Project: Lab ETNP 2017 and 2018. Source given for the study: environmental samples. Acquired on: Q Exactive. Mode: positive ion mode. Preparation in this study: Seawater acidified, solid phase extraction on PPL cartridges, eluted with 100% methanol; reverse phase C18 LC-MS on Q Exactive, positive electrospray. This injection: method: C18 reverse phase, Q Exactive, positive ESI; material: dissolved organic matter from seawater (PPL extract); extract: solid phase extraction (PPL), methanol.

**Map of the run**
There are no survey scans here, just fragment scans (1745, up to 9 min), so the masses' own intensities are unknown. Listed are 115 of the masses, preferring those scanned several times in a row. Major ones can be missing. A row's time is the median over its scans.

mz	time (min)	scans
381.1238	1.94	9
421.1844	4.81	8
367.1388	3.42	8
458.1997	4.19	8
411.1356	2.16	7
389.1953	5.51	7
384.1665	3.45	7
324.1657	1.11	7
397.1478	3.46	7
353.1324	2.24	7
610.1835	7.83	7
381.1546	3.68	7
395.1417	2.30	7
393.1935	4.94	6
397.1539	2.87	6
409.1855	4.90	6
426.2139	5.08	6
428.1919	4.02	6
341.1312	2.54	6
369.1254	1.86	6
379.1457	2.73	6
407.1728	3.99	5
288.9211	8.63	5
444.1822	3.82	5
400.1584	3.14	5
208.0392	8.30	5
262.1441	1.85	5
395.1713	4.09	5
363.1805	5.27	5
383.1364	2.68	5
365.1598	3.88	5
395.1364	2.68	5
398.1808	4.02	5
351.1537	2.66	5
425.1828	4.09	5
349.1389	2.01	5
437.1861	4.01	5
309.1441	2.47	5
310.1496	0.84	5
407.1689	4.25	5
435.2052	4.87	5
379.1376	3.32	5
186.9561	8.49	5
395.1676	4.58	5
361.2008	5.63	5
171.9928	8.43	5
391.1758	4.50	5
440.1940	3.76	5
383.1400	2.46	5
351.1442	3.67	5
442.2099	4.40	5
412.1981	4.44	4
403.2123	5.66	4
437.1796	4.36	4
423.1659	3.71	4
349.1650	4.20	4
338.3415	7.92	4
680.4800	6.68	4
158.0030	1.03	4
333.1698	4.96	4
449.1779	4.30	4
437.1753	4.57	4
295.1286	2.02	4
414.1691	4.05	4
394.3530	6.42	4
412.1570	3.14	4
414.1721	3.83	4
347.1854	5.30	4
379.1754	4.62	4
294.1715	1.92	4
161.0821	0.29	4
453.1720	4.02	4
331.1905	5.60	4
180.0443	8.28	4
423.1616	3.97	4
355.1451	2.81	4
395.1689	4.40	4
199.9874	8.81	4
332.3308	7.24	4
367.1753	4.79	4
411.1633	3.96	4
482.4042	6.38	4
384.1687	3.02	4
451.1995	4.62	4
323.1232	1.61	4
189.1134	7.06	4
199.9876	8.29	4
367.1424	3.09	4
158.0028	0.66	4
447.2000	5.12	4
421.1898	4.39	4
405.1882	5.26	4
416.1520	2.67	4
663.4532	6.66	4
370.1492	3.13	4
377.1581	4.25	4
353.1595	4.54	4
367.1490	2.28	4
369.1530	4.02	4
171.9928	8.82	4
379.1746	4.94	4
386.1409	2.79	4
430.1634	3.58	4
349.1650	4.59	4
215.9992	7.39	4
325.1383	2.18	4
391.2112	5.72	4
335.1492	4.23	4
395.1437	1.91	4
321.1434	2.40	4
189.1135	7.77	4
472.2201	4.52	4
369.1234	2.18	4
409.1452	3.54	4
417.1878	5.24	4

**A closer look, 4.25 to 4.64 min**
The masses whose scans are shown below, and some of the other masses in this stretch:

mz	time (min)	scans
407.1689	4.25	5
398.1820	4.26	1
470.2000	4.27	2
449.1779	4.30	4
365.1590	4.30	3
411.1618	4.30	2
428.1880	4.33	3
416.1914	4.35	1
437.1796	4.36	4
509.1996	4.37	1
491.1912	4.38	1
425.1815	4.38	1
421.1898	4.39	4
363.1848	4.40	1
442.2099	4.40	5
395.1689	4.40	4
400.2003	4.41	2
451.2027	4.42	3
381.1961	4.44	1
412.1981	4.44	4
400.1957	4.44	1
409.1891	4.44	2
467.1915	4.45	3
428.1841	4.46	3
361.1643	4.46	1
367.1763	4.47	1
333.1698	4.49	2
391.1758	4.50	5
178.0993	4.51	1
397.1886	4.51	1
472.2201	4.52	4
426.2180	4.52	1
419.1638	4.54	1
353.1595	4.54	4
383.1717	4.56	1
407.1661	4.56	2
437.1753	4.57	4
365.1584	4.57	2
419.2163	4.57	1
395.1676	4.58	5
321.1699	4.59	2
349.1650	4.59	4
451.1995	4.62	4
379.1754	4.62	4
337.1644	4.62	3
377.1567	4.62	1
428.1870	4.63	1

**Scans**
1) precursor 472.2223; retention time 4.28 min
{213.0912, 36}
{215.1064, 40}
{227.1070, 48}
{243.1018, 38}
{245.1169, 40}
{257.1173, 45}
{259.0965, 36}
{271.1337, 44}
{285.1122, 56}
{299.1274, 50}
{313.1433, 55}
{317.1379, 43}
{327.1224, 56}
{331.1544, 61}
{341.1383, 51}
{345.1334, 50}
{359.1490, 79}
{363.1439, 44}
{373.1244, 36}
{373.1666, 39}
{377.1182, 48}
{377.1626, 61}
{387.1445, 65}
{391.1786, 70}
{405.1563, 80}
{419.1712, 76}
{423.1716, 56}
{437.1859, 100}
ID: Tentative composition C28H30N3O4+.
Peaks: 437.1859: C28H25N2O3+ | 423.1716: C27H23N2O3+ | 377.1626: C23H23NO4+• | 373.1666: C24H23NO3+• | 341.1383: C18H19N3O4+• | 327.1224: C17H17N3O4+• | 317.1379: C16H19N3O4+• | 313.1433: C19H21O4+ | 299.1274: C18H19O4+ | 285.1122: C17H17O4+ | 271.1337: C17H19O3+ | 259.0965: C15H15O4+ | 257.1173: C16H17O3+ | 245.1169: C15H17O3+ | 243.1018: C15H15O3+ | 227.1070: C15H15O2+ | 215.1064: C14H15O2+ | 213.0912: C14H13O2+

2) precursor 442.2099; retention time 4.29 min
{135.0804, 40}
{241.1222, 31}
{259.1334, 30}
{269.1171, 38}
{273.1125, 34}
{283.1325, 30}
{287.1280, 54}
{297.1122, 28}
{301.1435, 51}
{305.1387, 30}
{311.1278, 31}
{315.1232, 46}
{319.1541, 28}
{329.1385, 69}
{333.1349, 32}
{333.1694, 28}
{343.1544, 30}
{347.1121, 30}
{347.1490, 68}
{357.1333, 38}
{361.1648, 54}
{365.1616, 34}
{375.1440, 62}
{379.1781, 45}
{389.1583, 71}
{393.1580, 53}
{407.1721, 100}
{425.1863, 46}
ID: Precursor loses H2O + NH3 to 407.1721. Small ions: 135.0804 C9H11O+.

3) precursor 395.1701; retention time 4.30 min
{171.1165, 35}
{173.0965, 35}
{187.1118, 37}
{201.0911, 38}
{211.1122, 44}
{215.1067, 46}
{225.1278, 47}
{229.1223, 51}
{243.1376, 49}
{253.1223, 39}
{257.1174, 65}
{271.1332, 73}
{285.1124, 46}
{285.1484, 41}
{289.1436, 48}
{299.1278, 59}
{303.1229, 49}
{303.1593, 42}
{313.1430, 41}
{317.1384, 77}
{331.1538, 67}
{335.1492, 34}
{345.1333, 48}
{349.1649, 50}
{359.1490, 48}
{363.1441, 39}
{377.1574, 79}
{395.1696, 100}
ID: Ion C20H27O8+, likely [M+H]+ of C20H26O8; structure open.
Peaks: 395.1696: C20H27O8+ precursor | 363.1441: C19H23O7+ | 359.1490: C20H23O6+ | 349.1649: C19H25O6+ | 345.1333: C19H21O6+ | 335.1492: C18H23O6+ | 331.1538: C19H23O5+ | 317.1384: C18H21O5+ | 313.1430: C19H21O4+ | 303.1593: C18H23O4+ | 303.1229: C17H19O5+ | 299.1278: C18H19O4+ | 289.1436: C17H21O4+ | 285.1484: C18H21O3+ | 285.1124: C17H17O4+ | 271.1332: C17H19O3+ | 257.1174: C16H17O3+ | 253.1223: C17H17O2+ | 243.1376: C16H19O2+ | 229.1223: C15H17O2+ | 225.1278: C16H17O+ | 215.1067: C14H15O2+ | 211.1122: C15H15O+ | 201.0911: C13H13O2+ | 187.1118: C13H15O+ | 173.0965: C12H13O+ | 171.1165: C13H15+

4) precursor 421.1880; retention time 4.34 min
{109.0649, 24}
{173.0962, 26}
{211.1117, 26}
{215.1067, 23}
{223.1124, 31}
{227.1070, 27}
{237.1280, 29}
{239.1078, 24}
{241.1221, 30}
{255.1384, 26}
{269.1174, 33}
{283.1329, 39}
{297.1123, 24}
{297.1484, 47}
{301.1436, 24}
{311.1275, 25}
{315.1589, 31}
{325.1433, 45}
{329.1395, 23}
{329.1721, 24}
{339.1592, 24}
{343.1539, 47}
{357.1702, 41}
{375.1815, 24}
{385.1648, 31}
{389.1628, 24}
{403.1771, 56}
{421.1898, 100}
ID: Ion C22H29O8+, likely [M+H]+ of C22H28O8; structure open.
Peaks: 421.1898: C22H29O8+ precursor | 385.1648: C22H25O6+ | 375.1815: C21H27O6+ | 357.1702: C21H25O5+ | 343.1539: C20H23O5+ | 339.1592: C21H23O4+ | 329.1395: C19H21O5+ | 325.1433: C20H21O4+ | 315.1589: C19H23O4+ | 311.1275: C19H19O4+ | 301.1436: C18H21O4+ | 297.1484: C19H21O3+ | 283.1329: C18H19O3+ | 269.1174: C17H17O3+ | 255.1384: C17H19O2+ | 241.1221: C16H17O2+ | 237.1280: C17H17O+ | 227.1070: C15H15O2+ | 223.1124: C16H15O+ | 215.1067: C14H15O2+ | 211.1117: C15H15O+ | 173.0962: C12H13O+ | 109.0649: C7H9O+

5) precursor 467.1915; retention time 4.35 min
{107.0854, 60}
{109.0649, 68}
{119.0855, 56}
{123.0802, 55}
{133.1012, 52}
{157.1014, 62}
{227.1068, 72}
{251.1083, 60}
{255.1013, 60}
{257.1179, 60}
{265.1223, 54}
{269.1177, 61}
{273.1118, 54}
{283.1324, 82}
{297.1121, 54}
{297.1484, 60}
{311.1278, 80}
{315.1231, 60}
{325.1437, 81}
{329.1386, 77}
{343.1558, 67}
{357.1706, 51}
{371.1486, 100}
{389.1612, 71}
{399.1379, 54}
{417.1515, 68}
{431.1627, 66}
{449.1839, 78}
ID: The ion is C23H31O10+. A better scan would help confirm this.
Peaks: 389.1612: C21H25O7+ | 371.1486: C21H23O6+ | 357.1706: C21H25O5+ | 329.1386: C19H21O5+ | 325.1437: C20H21O4+ | 315.1231: C18H19O5+ | 297.1484: C19H21O3+ | 283.1324: C18H19O3+ | 273.1118: C16H17O4+ | 269.1177: C17H17O3+ | 257.1179: C16H17O3+ | 255.1013: C16H15O3+ | 227.1068: C15H15O2+ | 157.1014: C12H13+ | 133.1012: C10H13+ | 123.0802: C8H11O+ | 119.0855: C9H11+ | 109.0649: C7H9O+ | 107.0854: C8H11+

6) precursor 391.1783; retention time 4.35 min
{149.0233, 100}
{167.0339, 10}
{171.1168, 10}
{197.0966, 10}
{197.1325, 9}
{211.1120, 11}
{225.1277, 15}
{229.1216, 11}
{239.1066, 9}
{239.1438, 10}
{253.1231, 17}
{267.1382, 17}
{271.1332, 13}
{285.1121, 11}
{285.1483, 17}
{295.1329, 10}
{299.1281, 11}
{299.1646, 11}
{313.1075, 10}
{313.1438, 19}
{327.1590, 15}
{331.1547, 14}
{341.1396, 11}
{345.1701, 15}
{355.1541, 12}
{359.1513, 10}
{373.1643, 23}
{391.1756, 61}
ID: Small ions: 171.1168 C13H15+.

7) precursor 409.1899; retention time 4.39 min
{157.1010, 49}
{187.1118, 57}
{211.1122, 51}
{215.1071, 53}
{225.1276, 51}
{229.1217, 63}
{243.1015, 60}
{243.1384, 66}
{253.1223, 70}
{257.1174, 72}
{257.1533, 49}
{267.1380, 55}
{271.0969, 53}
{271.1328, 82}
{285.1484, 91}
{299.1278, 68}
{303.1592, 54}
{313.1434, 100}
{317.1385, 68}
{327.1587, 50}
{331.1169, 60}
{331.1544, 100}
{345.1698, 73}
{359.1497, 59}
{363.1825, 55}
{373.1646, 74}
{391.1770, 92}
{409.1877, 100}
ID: Probably not a sample metabolite as such: calcium adduct ion, CaC17H36NO5Cl+.

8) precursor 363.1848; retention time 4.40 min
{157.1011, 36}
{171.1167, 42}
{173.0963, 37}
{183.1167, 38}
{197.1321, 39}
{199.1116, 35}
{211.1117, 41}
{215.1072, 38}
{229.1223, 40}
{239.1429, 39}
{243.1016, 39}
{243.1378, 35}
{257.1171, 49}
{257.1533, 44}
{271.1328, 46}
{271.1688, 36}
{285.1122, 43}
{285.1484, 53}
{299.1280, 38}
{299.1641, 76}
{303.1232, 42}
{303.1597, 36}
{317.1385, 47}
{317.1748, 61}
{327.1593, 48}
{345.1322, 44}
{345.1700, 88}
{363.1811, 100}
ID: Probably not a sample metabolite as such: calcium adduct ion, CaC16H34NO3Cl+.

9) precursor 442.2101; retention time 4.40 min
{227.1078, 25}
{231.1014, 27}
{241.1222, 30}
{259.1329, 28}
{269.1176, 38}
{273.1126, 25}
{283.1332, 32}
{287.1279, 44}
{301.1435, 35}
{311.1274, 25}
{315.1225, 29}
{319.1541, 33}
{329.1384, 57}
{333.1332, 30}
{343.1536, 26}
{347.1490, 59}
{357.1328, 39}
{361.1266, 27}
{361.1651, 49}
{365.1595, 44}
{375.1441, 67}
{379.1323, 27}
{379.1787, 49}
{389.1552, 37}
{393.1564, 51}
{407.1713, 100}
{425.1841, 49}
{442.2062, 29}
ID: Precursor loses NH3 to 425.1841.

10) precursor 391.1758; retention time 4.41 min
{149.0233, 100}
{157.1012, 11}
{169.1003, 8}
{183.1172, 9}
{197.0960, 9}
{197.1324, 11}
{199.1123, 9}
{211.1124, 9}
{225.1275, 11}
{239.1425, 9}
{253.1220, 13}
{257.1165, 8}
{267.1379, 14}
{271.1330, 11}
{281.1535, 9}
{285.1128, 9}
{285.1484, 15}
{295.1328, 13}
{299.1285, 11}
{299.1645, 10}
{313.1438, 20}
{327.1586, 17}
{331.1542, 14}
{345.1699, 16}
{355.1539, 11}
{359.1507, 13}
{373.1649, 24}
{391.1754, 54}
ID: Ion C21H27O7+, likely [M+H]+ of C21H26O7; structure open.
Ranked candidates for C21H26O7 [M+H]+: Salvinorin B, COC(=O)C1CC(O)C(=O)C2C1(C)CCC1C(=O)OC(c3ccoc3)CC12C: 0.24 | C=C1CC23CC1(O)CCC2C12C=COC(O1)C(C)(C(=O)OC)C2C3C(=O)OC: 0.10 | CCOC(=O)C1CC(O)CC2C1C1CC3(OC(c4ccoc4)CC23C)C(=O)O1: 0.06 | something else: 0.60
Peaks: 391.1754: C21H27O7+ precursor | 373.1649: C21H25O6+ | 355.1539: C21H23O5+ | 345.1699: C20H25O5+ | 331.1542: C19H23O5+ | 327.1586: C20H23O4+ | 313.1438: C19H21O4+ | 299.1645: C19H23O3+ | 299.1285: C18H19O4+ | 295.1328: C19H19O3+ | 285.1484: C18H21O3+ | 285.1128: C17H17O4+ | 281.1535: C19H21O2+ | 271.1330: C17H19O3+ | 267.1379: C18H19O2+ | 257.1165: C16H17O3+ | 253.1220: C17H17O2+ | 239.1425: C17H19O+ | 225.1275: C16H17O+ | 211.1124: C15H15O+ | 199.1123: C14H15O+ | 197.1324: C15H17+ | 197.0960: C14H13O+ | 183.1172: C14H15+ | 169.1003: C13H13+ | 157.1012: C12H13+ | 149.0233: C8H5O3+

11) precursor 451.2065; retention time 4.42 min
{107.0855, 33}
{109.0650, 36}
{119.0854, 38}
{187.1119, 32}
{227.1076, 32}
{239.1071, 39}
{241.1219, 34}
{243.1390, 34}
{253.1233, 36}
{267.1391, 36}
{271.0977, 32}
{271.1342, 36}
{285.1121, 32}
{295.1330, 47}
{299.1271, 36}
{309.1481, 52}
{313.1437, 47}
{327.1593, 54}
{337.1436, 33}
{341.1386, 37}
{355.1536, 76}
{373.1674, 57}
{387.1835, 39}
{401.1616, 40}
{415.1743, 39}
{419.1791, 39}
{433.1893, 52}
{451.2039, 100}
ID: Likely COC(=O)C1CC(OC(N)=O)C(=O)C2C1(C)CCC1C(=O)OC(c3ccoc3)CC12C (C22H27NO8, [M+NH4]+).
Ranked candidates for C22H27NO8 [M+NH4]+: COC(=O)C1CC(OC(N)=O)C(=O)C2C1(C)CCC1C(=O)OC(c3ccoc3)CC12C: 0.71 | something else: 0.29
Peaks: 451.2039: C22H31N2O8+ precursor | 355.1536: C21H23O5+ | 341.1386: C20H21O5+ | 337.1436: C21H21O4+ | 327.1593: C20H23O4+ | 313.1437: C19H21O4+ | 309.1481: C20H21O3+ | 299.1271: C18H19O4+ | 295.1330: C19H19O3+ | 285.1121: C17H17O4+ | 271.0977: C16H15O4+ | 267.1391: C18H19O2+ | 253.1233: C17H17O2+ | 243.1390: C16H19O2+ | 241.1219: C16H17O2+ | 239.1071: C16H15O2+ | 227.1076: C15H15O2+ | 187.1119: C13H15O+ | 119.0854: C9H11+ | 109.0650: C7H9O+ | 107.0855: C8H11+

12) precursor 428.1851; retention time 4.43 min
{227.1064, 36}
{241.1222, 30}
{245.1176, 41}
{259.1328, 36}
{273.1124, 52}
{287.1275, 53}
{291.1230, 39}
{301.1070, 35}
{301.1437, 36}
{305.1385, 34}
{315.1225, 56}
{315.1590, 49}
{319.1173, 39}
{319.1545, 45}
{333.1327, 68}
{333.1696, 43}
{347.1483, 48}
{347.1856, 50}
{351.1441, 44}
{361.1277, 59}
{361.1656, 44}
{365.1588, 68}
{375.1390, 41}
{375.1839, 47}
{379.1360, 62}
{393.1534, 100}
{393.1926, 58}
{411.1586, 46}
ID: Reads as metal adduct ion.

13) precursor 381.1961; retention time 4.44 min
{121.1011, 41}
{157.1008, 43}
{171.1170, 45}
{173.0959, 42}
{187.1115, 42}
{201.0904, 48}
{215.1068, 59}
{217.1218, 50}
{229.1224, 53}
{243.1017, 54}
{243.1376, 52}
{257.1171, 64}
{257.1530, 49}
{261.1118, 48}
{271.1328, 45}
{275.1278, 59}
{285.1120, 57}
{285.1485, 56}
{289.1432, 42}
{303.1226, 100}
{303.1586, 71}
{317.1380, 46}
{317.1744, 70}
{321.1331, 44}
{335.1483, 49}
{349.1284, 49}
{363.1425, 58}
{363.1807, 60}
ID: Probably not a sample metabolite as such: calcium adduct ion, CaC14H35N3O4S+.

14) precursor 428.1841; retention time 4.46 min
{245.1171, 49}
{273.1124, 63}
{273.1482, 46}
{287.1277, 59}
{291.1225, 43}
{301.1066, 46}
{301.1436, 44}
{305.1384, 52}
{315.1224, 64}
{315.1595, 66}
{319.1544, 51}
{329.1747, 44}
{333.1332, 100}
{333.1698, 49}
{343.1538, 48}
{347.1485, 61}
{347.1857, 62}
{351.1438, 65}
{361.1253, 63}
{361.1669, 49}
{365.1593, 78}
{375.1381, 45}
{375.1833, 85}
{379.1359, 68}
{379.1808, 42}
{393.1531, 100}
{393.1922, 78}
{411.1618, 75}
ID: Reads as metal adduct ion.

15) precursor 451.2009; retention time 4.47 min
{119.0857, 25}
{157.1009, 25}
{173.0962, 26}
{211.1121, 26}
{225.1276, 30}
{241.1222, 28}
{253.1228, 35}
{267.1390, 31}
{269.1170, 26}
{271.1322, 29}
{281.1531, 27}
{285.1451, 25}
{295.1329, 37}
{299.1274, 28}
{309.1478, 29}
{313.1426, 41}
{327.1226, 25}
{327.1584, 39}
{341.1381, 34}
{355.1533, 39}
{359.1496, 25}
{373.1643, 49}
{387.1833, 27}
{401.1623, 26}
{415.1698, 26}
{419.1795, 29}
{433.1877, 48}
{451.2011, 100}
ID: Probably not a sample metabolite as such: calcium adduct ion, CaC17H36N4O5Cl+.

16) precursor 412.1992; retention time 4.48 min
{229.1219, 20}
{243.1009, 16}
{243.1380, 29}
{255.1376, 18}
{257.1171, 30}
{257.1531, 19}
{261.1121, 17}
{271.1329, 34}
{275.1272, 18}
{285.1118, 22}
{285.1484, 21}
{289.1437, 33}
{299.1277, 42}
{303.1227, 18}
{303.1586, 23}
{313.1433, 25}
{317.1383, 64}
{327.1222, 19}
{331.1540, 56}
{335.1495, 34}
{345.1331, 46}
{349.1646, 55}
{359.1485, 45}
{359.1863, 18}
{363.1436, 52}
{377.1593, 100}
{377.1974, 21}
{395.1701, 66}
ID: Not annotated.

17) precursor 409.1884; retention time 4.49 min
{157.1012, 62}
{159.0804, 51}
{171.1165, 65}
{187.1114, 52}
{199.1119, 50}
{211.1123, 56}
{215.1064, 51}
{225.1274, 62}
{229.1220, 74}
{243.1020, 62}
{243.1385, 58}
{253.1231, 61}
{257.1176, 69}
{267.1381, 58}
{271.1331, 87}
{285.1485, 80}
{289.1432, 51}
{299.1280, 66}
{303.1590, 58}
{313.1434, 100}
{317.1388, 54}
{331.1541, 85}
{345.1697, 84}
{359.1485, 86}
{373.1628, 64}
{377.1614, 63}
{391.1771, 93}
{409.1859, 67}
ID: Probably not a sample metabolite as such: calcium adduct ion, CaC17H36NO5Cl+. A better scan would help confirm this.

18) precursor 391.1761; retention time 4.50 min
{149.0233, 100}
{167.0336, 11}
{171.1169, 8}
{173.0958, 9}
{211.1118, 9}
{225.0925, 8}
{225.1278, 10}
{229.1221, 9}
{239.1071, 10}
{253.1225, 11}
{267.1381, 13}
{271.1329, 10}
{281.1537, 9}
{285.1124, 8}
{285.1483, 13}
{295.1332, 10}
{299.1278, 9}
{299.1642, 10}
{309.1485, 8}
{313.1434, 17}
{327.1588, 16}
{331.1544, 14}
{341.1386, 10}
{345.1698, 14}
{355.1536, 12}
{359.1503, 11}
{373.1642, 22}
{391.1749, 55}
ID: Ion C21H27O7+, likely [M+H]+ of C21H26O7; structure open.
Ranked candidates for C21H26O7 [M+H]+: Salvinorin B, COC(=O)C1CC(O)C(=O)C2C1(C)CCC1C(=O)OC(c3ccoc3)CC12C: 0.24 | C=C1CC23CC1(O)CCC2C12C=COC(O1)C(C)(C(=O)OC)C2C3C(=O)OC: 0.10 | CCOC(=O)C1CC(O)CC2C1C1CC3(OC(c4ccoc4)CC23C)C(=O)O1: 0.06 | something else: 0.60
Peaks: 391.1749: C21H27O7+ precursor | 373.1642: C21H25O6+ | 359.1503: C20H23O6+ | 355.1536: C21H23O5+ | 345.1698: C20H25O5+ | 341.1386: C20H21O5+ | 331.1544: C19H23O5+ | 327.1588: C20H23O4+ | 313.1434: C19H21O4+ | 309.1485: C20H21O3+ | 299.1642: C19H23O3+ | 299.1278: C18H19O4+ | 295.1332: C19H19O3+ | 285.1483: C18H21O3+ | 285.1124: C17H17O4+ | 281.1537: C19H21O2+ | 271.1329: C17H19O3+ | 267.1381: C18H19O2+ | 253.1225: C17H17O2+ | 239.1071: C16H15O2+ | 229.1221: C15H17O2+ | 225.1278: C16H17O+ | 211.1118: C15H15O+ | 173.0958: C12H13O+ | 171.1169: C13H15+ | 167.0336: C8H7O4+ | 149.0233: C8H5O3+

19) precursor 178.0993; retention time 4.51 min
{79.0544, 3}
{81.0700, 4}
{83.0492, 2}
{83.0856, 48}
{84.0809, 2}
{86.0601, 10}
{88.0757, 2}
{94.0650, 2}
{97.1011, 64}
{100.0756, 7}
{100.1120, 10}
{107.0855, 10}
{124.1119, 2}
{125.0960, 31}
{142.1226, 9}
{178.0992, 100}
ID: Tentatively 8-chlorooctanamide, NC(=O)CCCCCCCCl (C8H16ClNO, [M+H]+). Likely class: Fatty Acyls.
Ranked candidates for C8H16ClNO [M+H]+: 8-chlorooctanamide, NC(=O)CCCCCCCCl: 0.64 | something else: 0.36
Peaks: 178.0992: C8H17ClNO+ precursor | 142.1226: C8H16NO+ | 100.1120: C6H14N+ | 100.0756: C5H10NO+ | 97.1011: C7H13+ | 86.0601: C4H8NO+ | 83.0856: C6H11+ | 81.0700: C6H9+ | 79.0544: C6H7+

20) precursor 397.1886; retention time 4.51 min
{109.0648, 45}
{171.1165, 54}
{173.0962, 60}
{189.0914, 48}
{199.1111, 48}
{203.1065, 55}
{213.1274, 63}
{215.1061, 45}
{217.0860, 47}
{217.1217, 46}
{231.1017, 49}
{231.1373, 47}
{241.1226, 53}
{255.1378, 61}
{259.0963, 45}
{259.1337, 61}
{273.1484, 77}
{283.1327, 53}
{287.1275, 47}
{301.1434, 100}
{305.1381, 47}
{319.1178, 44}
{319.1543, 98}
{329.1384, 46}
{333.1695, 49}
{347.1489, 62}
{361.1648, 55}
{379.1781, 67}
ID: Probably not a sample metabolite as such: calcium adduct ion, CaC16H36NO5Cl+.

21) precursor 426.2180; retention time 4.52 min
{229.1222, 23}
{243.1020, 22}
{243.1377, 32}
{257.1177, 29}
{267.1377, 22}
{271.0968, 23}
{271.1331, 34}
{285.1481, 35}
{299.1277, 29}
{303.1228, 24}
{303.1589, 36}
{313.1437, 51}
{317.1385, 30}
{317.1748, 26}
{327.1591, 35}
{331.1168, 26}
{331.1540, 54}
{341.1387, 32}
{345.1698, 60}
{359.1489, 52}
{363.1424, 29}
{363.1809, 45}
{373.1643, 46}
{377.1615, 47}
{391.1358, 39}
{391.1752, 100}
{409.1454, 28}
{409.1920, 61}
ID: Precursor loses NH3 to 409.1920.

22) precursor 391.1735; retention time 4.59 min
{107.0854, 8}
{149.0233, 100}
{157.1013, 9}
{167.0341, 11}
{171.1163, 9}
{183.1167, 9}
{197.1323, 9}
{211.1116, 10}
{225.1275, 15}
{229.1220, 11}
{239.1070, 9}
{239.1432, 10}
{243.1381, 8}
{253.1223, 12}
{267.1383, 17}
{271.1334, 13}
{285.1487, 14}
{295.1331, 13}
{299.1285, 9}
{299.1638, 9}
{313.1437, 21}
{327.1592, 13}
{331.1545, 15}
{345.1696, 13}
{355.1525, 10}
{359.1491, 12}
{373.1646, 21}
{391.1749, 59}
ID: Ion C21H27O7+, likely [M+H]+ of C21H26O7; structure open. A better scan would help confirm this.
Peaks: 391.1749: C21H27O7+ precursor | 373.1646: C21H25O6+ | 359.1491: C20H23O6+ | 355.1525: C21H23O5+ | 345.1696: C20H25O5+ | 331.1545: C19H23O5+ | 327.1592: C20H23O4+ | 313.1437: C19H21O4+ | 299.1638: C19H23O3+ | 299.1285: C18H19O4+ | 295.1331: C19H19O3+ | 285.1487: C18H21O3+ | 271.1334: C17H19O3+ | 267.1383: C18H19O2+ | 253.1223: C17H17O2+ | 243.1381: C16H19O2+ | 239.1432: C17H19O+ | 239.1070: C16H15O2+ | 229.1220: C15H17O2+ | 225.1275: C16H17O+ | 211.1116: C15H15O+ | 197.1323: C15H17+ | 183.1167: C14H15+ | 171.1163: C13H15+ | 167.0341: C8H7O4+ | 157.1013: C12H13+ | 149.0233: C8H5O3+ | 107.0854: C8H11+

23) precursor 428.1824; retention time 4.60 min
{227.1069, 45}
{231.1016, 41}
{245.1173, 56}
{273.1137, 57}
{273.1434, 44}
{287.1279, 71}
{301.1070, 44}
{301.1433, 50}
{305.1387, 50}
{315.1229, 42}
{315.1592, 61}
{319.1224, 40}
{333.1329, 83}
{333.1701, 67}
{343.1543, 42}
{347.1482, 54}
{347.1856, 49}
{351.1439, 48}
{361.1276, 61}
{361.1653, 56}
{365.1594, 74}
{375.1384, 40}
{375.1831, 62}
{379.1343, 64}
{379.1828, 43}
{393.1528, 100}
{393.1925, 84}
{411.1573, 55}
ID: Reads as metal adduct ion.

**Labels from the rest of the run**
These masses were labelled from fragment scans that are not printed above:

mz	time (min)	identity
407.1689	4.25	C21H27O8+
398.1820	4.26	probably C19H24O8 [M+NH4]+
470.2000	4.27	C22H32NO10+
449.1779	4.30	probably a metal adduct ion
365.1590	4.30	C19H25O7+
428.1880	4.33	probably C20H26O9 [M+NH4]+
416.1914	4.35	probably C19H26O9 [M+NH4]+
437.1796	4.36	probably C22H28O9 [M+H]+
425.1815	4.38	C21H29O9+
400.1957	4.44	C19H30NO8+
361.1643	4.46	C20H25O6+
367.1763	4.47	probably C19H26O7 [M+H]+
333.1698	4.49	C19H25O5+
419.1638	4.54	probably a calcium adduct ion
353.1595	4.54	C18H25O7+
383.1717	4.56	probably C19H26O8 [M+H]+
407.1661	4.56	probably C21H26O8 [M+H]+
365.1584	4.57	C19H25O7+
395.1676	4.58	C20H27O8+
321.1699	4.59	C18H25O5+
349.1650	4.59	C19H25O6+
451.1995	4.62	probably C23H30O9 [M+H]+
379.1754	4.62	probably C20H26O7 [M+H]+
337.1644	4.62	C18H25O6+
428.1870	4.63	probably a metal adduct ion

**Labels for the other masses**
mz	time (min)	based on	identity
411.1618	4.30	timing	probably [M+H]+ of the molecule that gives 428.1880 (C20H26O9)
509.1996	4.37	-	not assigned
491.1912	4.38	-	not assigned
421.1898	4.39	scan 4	probably C22H28O8 [M+H]+
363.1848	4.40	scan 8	probably a calcium adduct ion
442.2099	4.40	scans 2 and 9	not assigned
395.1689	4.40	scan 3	probably C20H26O8 [M+H]+
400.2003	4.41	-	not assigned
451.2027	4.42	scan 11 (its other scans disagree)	likely COC(=O)C1CC(OC(N)=O)C(=O)C2C1(C)CCC1C(=O)OC(c3ccoc3)CC12C, C22H27NO8 [M+NH4]+
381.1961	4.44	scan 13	probably a calcium adduct ion
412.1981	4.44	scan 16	not assigned
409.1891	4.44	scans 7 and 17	probably a calcium adduct ion
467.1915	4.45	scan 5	probably C23H31O10+
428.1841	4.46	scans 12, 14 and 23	probably a metal adduct ion
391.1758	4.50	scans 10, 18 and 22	probably C21H26O7 [M+H]+
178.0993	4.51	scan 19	tentatively 8-chlorooctanamide, C8H16ClNO [M+H]+
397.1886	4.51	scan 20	probably a calcium adduct ion
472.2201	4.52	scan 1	tentatively C28H30N3O4+
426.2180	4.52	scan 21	not assigned
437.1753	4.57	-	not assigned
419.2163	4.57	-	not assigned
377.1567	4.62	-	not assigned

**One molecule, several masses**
- At 4.33 min, 2 masses probably come from one molecule, C20H26O9: 428.1880 [M+NH4]+ and 411.1618 [M+H]+.